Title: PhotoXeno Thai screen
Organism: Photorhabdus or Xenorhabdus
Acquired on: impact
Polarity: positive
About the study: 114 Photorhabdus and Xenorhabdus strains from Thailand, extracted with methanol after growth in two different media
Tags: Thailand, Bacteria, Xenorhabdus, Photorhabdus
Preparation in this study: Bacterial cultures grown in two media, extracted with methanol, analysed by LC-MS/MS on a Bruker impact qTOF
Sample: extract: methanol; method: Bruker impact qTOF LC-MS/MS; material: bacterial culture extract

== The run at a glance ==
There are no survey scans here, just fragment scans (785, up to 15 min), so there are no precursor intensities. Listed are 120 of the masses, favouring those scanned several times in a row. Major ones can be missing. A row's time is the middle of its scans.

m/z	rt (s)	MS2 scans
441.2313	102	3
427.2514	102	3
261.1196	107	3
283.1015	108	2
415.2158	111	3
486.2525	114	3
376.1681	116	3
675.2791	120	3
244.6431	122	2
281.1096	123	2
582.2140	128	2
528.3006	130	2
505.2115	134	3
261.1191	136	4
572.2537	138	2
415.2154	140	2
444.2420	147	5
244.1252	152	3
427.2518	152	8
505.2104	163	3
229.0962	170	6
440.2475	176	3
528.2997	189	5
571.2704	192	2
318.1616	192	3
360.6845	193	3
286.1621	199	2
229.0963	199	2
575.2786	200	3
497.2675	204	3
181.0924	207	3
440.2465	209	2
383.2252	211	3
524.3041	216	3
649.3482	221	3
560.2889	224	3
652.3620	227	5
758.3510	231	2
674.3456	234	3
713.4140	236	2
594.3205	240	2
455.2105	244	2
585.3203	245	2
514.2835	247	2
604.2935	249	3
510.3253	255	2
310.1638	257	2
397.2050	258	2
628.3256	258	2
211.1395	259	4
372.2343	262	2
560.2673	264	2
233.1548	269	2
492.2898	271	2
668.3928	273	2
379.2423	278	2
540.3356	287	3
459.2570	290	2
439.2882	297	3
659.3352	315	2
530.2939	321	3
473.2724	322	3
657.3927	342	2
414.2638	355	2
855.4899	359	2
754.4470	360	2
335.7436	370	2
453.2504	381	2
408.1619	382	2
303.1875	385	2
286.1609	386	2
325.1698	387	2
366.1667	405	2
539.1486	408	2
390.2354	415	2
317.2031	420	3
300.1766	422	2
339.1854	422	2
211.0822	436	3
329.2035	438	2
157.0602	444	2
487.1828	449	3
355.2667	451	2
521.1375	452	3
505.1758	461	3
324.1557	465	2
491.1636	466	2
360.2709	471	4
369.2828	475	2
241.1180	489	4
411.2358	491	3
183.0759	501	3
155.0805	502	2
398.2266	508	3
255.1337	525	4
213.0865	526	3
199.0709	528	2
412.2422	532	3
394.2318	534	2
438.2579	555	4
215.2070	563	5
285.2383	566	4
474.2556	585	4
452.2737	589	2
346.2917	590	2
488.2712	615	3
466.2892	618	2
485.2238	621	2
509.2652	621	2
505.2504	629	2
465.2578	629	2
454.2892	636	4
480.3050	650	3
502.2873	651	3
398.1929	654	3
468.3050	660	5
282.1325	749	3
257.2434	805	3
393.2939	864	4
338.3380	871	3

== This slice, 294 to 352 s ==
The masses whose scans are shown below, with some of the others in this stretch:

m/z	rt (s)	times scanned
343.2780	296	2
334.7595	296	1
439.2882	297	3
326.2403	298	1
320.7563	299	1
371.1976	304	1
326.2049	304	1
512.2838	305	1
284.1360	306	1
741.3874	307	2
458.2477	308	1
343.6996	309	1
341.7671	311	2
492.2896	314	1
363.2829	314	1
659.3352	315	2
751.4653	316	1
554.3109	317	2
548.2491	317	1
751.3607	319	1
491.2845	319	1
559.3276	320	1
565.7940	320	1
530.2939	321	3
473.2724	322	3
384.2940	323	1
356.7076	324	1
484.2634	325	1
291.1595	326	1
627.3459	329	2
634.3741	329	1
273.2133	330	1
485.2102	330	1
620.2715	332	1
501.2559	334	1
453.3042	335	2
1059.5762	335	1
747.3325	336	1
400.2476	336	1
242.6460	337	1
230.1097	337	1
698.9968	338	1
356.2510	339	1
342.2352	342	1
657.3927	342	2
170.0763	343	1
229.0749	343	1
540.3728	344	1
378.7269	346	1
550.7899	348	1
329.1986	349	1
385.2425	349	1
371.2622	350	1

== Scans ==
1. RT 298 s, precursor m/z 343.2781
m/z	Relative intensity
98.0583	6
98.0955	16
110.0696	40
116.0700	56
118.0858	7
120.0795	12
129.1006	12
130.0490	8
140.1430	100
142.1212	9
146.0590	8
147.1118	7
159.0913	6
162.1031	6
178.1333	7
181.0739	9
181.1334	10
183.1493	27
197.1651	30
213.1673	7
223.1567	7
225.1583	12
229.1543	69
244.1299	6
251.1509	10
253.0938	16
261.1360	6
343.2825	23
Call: Likely formula C16H34N6O2 ([M+H]+, ion C16H35N6O2+).

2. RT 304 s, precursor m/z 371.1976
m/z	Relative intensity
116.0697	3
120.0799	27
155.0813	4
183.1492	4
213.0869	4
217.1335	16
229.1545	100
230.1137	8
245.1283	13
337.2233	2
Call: Tentative formulas, best first: C18H31N2O4S+, score 0.13.

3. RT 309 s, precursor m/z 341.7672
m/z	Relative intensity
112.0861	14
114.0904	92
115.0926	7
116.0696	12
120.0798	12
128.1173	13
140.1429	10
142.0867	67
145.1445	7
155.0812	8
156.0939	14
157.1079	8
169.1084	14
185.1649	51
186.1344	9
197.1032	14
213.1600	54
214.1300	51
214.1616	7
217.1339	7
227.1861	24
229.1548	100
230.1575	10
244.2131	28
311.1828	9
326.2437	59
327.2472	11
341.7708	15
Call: Small ions: 140.1429 C9H18N+, 116.0696 C5H10NO2+.

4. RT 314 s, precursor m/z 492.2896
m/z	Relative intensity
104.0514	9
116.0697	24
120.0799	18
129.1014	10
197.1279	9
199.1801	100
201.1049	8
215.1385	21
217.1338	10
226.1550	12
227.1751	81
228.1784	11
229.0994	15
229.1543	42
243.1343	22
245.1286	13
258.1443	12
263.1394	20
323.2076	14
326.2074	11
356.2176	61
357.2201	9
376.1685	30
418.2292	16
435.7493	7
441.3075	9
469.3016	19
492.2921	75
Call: Small ions: 116.0697 C5H10NO2+.

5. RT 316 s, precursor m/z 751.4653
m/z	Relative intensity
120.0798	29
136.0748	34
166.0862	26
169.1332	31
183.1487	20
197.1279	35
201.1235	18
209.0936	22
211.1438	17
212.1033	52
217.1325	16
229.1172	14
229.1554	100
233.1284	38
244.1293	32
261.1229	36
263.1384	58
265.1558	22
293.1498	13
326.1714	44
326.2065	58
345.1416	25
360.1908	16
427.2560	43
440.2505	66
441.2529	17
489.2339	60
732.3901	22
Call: Best ion formula, uncertain: C36H63N8O9+. A better scan would help confirm this.

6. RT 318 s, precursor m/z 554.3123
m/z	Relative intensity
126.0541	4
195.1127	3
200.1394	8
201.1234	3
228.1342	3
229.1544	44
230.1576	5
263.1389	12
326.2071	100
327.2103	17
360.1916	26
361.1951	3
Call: Likely formula C26H43N5O8 ([M+H]+, ion C26H44N5O8+). A better scan would help confirm this.
Ranked candidates for C26H43N5O8 [M+H]+: CCC(C)C(NC(=O)C1CCCN1C(=O)C1CCCN1C(=O)C(NC(=O)C(N)CC(=O)O)C(C)CC)C(=O)O (in silico): 7% | CCC(C)C(NC(=O)C(N)CC(=O)O)C(=O)N1CCCC1C(=O)N1CCCC1C(=O)NC(CC(C)C)C(=O)O (in silico): 3% | something else: 90%

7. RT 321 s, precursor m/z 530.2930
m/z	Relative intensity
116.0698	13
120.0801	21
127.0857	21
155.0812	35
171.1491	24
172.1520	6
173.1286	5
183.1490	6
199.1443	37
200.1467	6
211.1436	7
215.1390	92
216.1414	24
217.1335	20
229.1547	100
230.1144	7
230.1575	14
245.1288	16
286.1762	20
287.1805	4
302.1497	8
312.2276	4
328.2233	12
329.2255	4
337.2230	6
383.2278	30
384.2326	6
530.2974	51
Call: Likely formula C27H39N5O6 ([M+H]+, ion C27H40N5O6+). Likely class: Polypeptides. A better scan would help confirm this.
Ranked candidates for C27H39N5O6 [M+H]+: CCC(C)C(NC(=O)C1CCCN1C(=O)CNC(=O)C1CCCN1C(=O)C(N)Cc1ccccc1)C(=O)O: 26% | CC(C)CC(NC(=O)C1CCCN1C(=O)CNC(=O)C1CCCN1C(=O)C(N)Cc1ccccc1)C(=O)O (in silico): 5% | something else: 69%

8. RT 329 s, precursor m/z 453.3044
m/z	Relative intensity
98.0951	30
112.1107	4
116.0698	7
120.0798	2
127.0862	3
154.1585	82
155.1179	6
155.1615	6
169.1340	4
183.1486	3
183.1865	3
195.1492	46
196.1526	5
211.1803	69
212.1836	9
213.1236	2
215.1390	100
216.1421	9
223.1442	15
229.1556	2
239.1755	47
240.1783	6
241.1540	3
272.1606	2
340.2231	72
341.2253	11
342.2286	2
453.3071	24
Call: Peaks explained: 215.1390 C10H19N2O3+, 211.1803 C12H23N2O+, 195.1492 C11H19N2O+, 154.1585 C10H20N+. Likely formula C23H40N4O5 ([M+H]+, ion C23H41N4O5+).

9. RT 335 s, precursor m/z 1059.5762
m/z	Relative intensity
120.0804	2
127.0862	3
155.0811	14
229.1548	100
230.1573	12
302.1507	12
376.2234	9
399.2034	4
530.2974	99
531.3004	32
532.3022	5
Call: The ion is C54H79N10O12+.

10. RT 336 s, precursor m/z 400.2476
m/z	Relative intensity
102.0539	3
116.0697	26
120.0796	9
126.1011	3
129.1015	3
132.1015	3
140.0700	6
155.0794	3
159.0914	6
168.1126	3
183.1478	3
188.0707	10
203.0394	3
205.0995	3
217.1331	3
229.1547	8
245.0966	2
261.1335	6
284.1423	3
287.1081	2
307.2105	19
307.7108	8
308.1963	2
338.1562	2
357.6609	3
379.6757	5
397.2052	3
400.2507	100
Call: Reads as metal adduct ion.

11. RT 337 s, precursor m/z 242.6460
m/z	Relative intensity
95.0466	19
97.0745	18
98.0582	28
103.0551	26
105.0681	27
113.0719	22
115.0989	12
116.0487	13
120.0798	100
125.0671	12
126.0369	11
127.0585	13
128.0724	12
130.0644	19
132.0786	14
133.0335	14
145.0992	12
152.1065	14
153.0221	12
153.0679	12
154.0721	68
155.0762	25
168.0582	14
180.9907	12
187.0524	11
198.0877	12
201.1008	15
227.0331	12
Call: Unknown.

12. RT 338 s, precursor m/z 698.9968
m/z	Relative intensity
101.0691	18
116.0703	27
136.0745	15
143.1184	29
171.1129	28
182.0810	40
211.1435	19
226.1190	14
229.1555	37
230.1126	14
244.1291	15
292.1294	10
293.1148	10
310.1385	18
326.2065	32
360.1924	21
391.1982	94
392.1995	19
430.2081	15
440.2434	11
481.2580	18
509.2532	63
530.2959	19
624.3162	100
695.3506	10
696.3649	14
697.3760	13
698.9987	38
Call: Small ions: 116.0703 C5H10NO2+, 101.0691 C4H9N2O+.

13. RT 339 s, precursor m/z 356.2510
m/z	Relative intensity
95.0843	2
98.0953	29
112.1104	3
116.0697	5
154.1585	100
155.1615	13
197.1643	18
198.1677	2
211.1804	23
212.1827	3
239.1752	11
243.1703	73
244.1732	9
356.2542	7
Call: Likely formula C18H33N3O4 ([M+H]+, ion C18H34N3O4+). Likely class: Carboxylic acids and derivatives. A better scan would help confirm this.

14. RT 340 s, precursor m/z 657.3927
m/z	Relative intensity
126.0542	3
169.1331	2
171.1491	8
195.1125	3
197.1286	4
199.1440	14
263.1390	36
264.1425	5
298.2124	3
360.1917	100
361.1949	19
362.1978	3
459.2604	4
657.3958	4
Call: [M+H]+ of C34H52N6O7; probably CC(C)C(N)C(=O)NC(C(=O)NC(C(=O)N1CCCC1C(=O)N1CCCC1C(=O)NC(Cc1ccccc1)C(=O)O)C(C)C)C(C)C or a near isomer. Likely class: Polypeptides.

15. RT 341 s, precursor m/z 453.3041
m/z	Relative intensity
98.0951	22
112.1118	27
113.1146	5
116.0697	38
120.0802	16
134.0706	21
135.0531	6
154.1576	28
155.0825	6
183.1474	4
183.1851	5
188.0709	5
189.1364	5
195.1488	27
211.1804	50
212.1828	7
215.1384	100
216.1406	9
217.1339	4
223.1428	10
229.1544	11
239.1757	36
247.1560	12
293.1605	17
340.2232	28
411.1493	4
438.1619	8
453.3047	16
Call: Best ion formula, uncertain: C23H41N4O5+. A better scan would help confirm this.

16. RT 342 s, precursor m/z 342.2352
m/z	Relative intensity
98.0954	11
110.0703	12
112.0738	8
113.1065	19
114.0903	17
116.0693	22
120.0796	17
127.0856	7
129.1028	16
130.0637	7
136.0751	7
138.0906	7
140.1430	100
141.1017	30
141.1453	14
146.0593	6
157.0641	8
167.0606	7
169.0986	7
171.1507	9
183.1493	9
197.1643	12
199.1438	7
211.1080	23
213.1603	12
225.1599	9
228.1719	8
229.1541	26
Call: Tentative formulas, best first: C17H32N3O4+, score 0.26. Small ions: 140.1430 C9H18N+, 116.0693 C5H10NO2+, 113.1065 C6H13N2+, 98.0954 C6H12N+.

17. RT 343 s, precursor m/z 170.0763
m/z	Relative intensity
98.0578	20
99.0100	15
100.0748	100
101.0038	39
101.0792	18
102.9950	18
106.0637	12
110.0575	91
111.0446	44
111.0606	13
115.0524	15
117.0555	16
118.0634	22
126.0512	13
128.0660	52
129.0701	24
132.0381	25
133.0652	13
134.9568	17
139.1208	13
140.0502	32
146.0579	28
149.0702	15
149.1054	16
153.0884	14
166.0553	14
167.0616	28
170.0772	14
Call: Mass differences fit C2H2O to 128.0660.

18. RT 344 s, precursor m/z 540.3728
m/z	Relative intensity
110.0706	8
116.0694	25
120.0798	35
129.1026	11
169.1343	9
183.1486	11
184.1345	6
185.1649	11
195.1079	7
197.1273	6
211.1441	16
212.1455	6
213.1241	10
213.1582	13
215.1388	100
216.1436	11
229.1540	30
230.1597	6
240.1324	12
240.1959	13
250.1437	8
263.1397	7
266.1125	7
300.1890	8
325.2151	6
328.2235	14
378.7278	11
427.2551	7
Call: Likely formula C27H49N5O6 ([M+H]+, ion C27H50N5O6+).

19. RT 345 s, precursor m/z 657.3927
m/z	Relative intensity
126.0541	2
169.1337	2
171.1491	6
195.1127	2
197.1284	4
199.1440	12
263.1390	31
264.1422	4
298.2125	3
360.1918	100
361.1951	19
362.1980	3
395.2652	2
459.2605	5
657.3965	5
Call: Fragments: 459.2605 C24H35N4O5+, 199.1440 C10H19N2O2+, 171.1491 C9H19N2O+. [M+H]+ of C34H52N6O7; probably CC(C)C(N)C(=O)NC(C(=O)NC(C(=O)N1CCCC1C(=O)N1CCCC1C(=O)NC(Cc1ccccc1)C(=O)O)C(C)C)C(C)C or a near isomer. Likely class: Polypeptides.

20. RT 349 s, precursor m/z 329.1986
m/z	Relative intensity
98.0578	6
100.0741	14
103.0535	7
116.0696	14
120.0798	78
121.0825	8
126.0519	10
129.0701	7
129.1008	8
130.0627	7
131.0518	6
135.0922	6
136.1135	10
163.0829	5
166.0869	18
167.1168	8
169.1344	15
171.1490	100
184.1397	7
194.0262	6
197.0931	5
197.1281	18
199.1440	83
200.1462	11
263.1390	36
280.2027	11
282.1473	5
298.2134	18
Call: Small ions: 169.1344 C9H17N2O+, 116.0696 C5H10NO2+.

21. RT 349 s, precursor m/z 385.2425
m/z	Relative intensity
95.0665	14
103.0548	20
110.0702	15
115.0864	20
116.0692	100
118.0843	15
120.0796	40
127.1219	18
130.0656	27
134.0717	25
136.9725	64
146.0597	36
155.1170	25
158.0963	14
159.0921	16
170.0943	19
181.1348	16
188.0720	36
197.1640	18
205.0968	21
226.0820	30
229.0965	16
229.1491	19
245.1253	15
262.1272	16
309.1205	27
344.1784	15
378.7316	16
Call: Small ions: 127.1219 C7H15N2+, 118.0843 C5H12NO2+, 116.0692 C5H10NO2+, 115.0864 C5H11N2O+.

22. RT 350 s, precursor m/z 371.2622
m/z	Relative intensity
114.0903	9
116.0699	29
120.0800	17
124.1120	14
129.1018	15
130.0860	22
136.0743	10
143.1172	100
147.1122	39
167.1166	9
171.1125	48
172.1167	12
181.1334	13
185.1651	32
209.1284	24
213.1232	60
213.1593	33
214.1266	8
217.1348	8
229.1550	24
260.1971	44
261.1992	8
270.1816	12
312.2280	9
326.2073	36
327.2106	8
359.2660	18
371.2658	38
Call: Best ion formula, uncertain: C23H35N2O2+. A better scan would help confirm this.

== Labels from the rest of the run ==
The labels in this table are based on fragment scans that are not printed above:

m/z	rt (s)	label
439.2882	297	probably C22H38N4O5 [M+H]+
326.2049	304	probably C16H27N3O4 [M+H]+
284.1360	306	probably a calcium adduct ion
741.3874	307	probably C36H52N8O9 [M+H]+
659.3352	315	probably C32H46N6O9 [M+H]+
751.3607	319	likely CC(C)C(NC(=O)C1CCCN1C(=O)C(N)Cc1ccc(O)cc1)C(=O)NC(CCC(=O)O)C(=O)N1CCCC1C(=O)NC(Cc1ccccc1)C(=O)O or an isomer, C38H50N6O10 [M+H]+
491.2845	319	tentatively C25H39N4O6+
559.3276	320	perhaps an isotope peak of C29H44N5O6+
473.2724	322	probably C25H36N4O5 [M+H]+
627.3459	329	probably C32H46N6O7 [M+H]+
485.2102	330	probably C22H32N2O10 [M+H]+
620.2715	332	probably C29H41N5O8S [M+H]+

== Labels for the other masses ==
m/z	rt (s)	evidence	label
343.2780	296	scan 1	probably C16H34N6O2 [M+H]+
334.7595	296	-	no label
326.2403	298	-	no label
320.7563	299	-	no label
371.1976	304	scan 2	no label
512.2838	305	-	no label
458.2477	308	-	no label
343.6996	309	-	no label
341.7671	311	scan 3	no label
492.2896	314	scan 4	no label
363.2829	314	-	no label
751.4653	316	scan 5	tentatively C36H63N8O9+
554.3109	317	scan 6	probably C26H43N5O8 [M+H]+
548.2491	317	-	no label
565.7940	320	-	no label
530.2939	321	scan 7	probably C27H39N5O6 [M+H]+
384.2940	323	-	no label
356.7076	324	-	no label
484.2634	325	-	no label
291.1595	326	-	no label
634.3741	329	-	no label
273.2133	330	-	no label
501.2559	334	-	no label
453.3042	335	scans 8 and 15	probably C23H40N4O5 [M+H]+
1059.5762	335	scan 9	probably C54H79N10O12+
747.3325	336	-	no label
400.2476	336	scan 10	probably a metal adduct ion
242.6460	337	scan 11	no label
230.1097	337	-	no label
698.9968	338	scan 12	no label
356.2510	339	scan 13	probably C18H33N3O4 [M+H]+
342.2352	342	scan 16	no label
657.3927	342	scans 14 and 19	likely CC(C)C(N)C(=O)NC(C(=O)NC(C(=O)N1CCCC1C(=O)N1CCCC1C(=O)NC(Cc1ccccc1)C(=O)O)C(C)C)C(C)C or an isomer, C34H52N6O7 [M+H]+
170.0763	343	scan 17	no label
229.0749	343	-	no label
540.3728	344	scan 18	probably C27H49N5O6 [M+H]+
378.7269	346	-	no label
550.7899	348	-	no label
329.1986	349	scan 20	no label
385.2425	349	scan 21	no label
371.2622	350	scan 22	tentatively C23H35N2O2+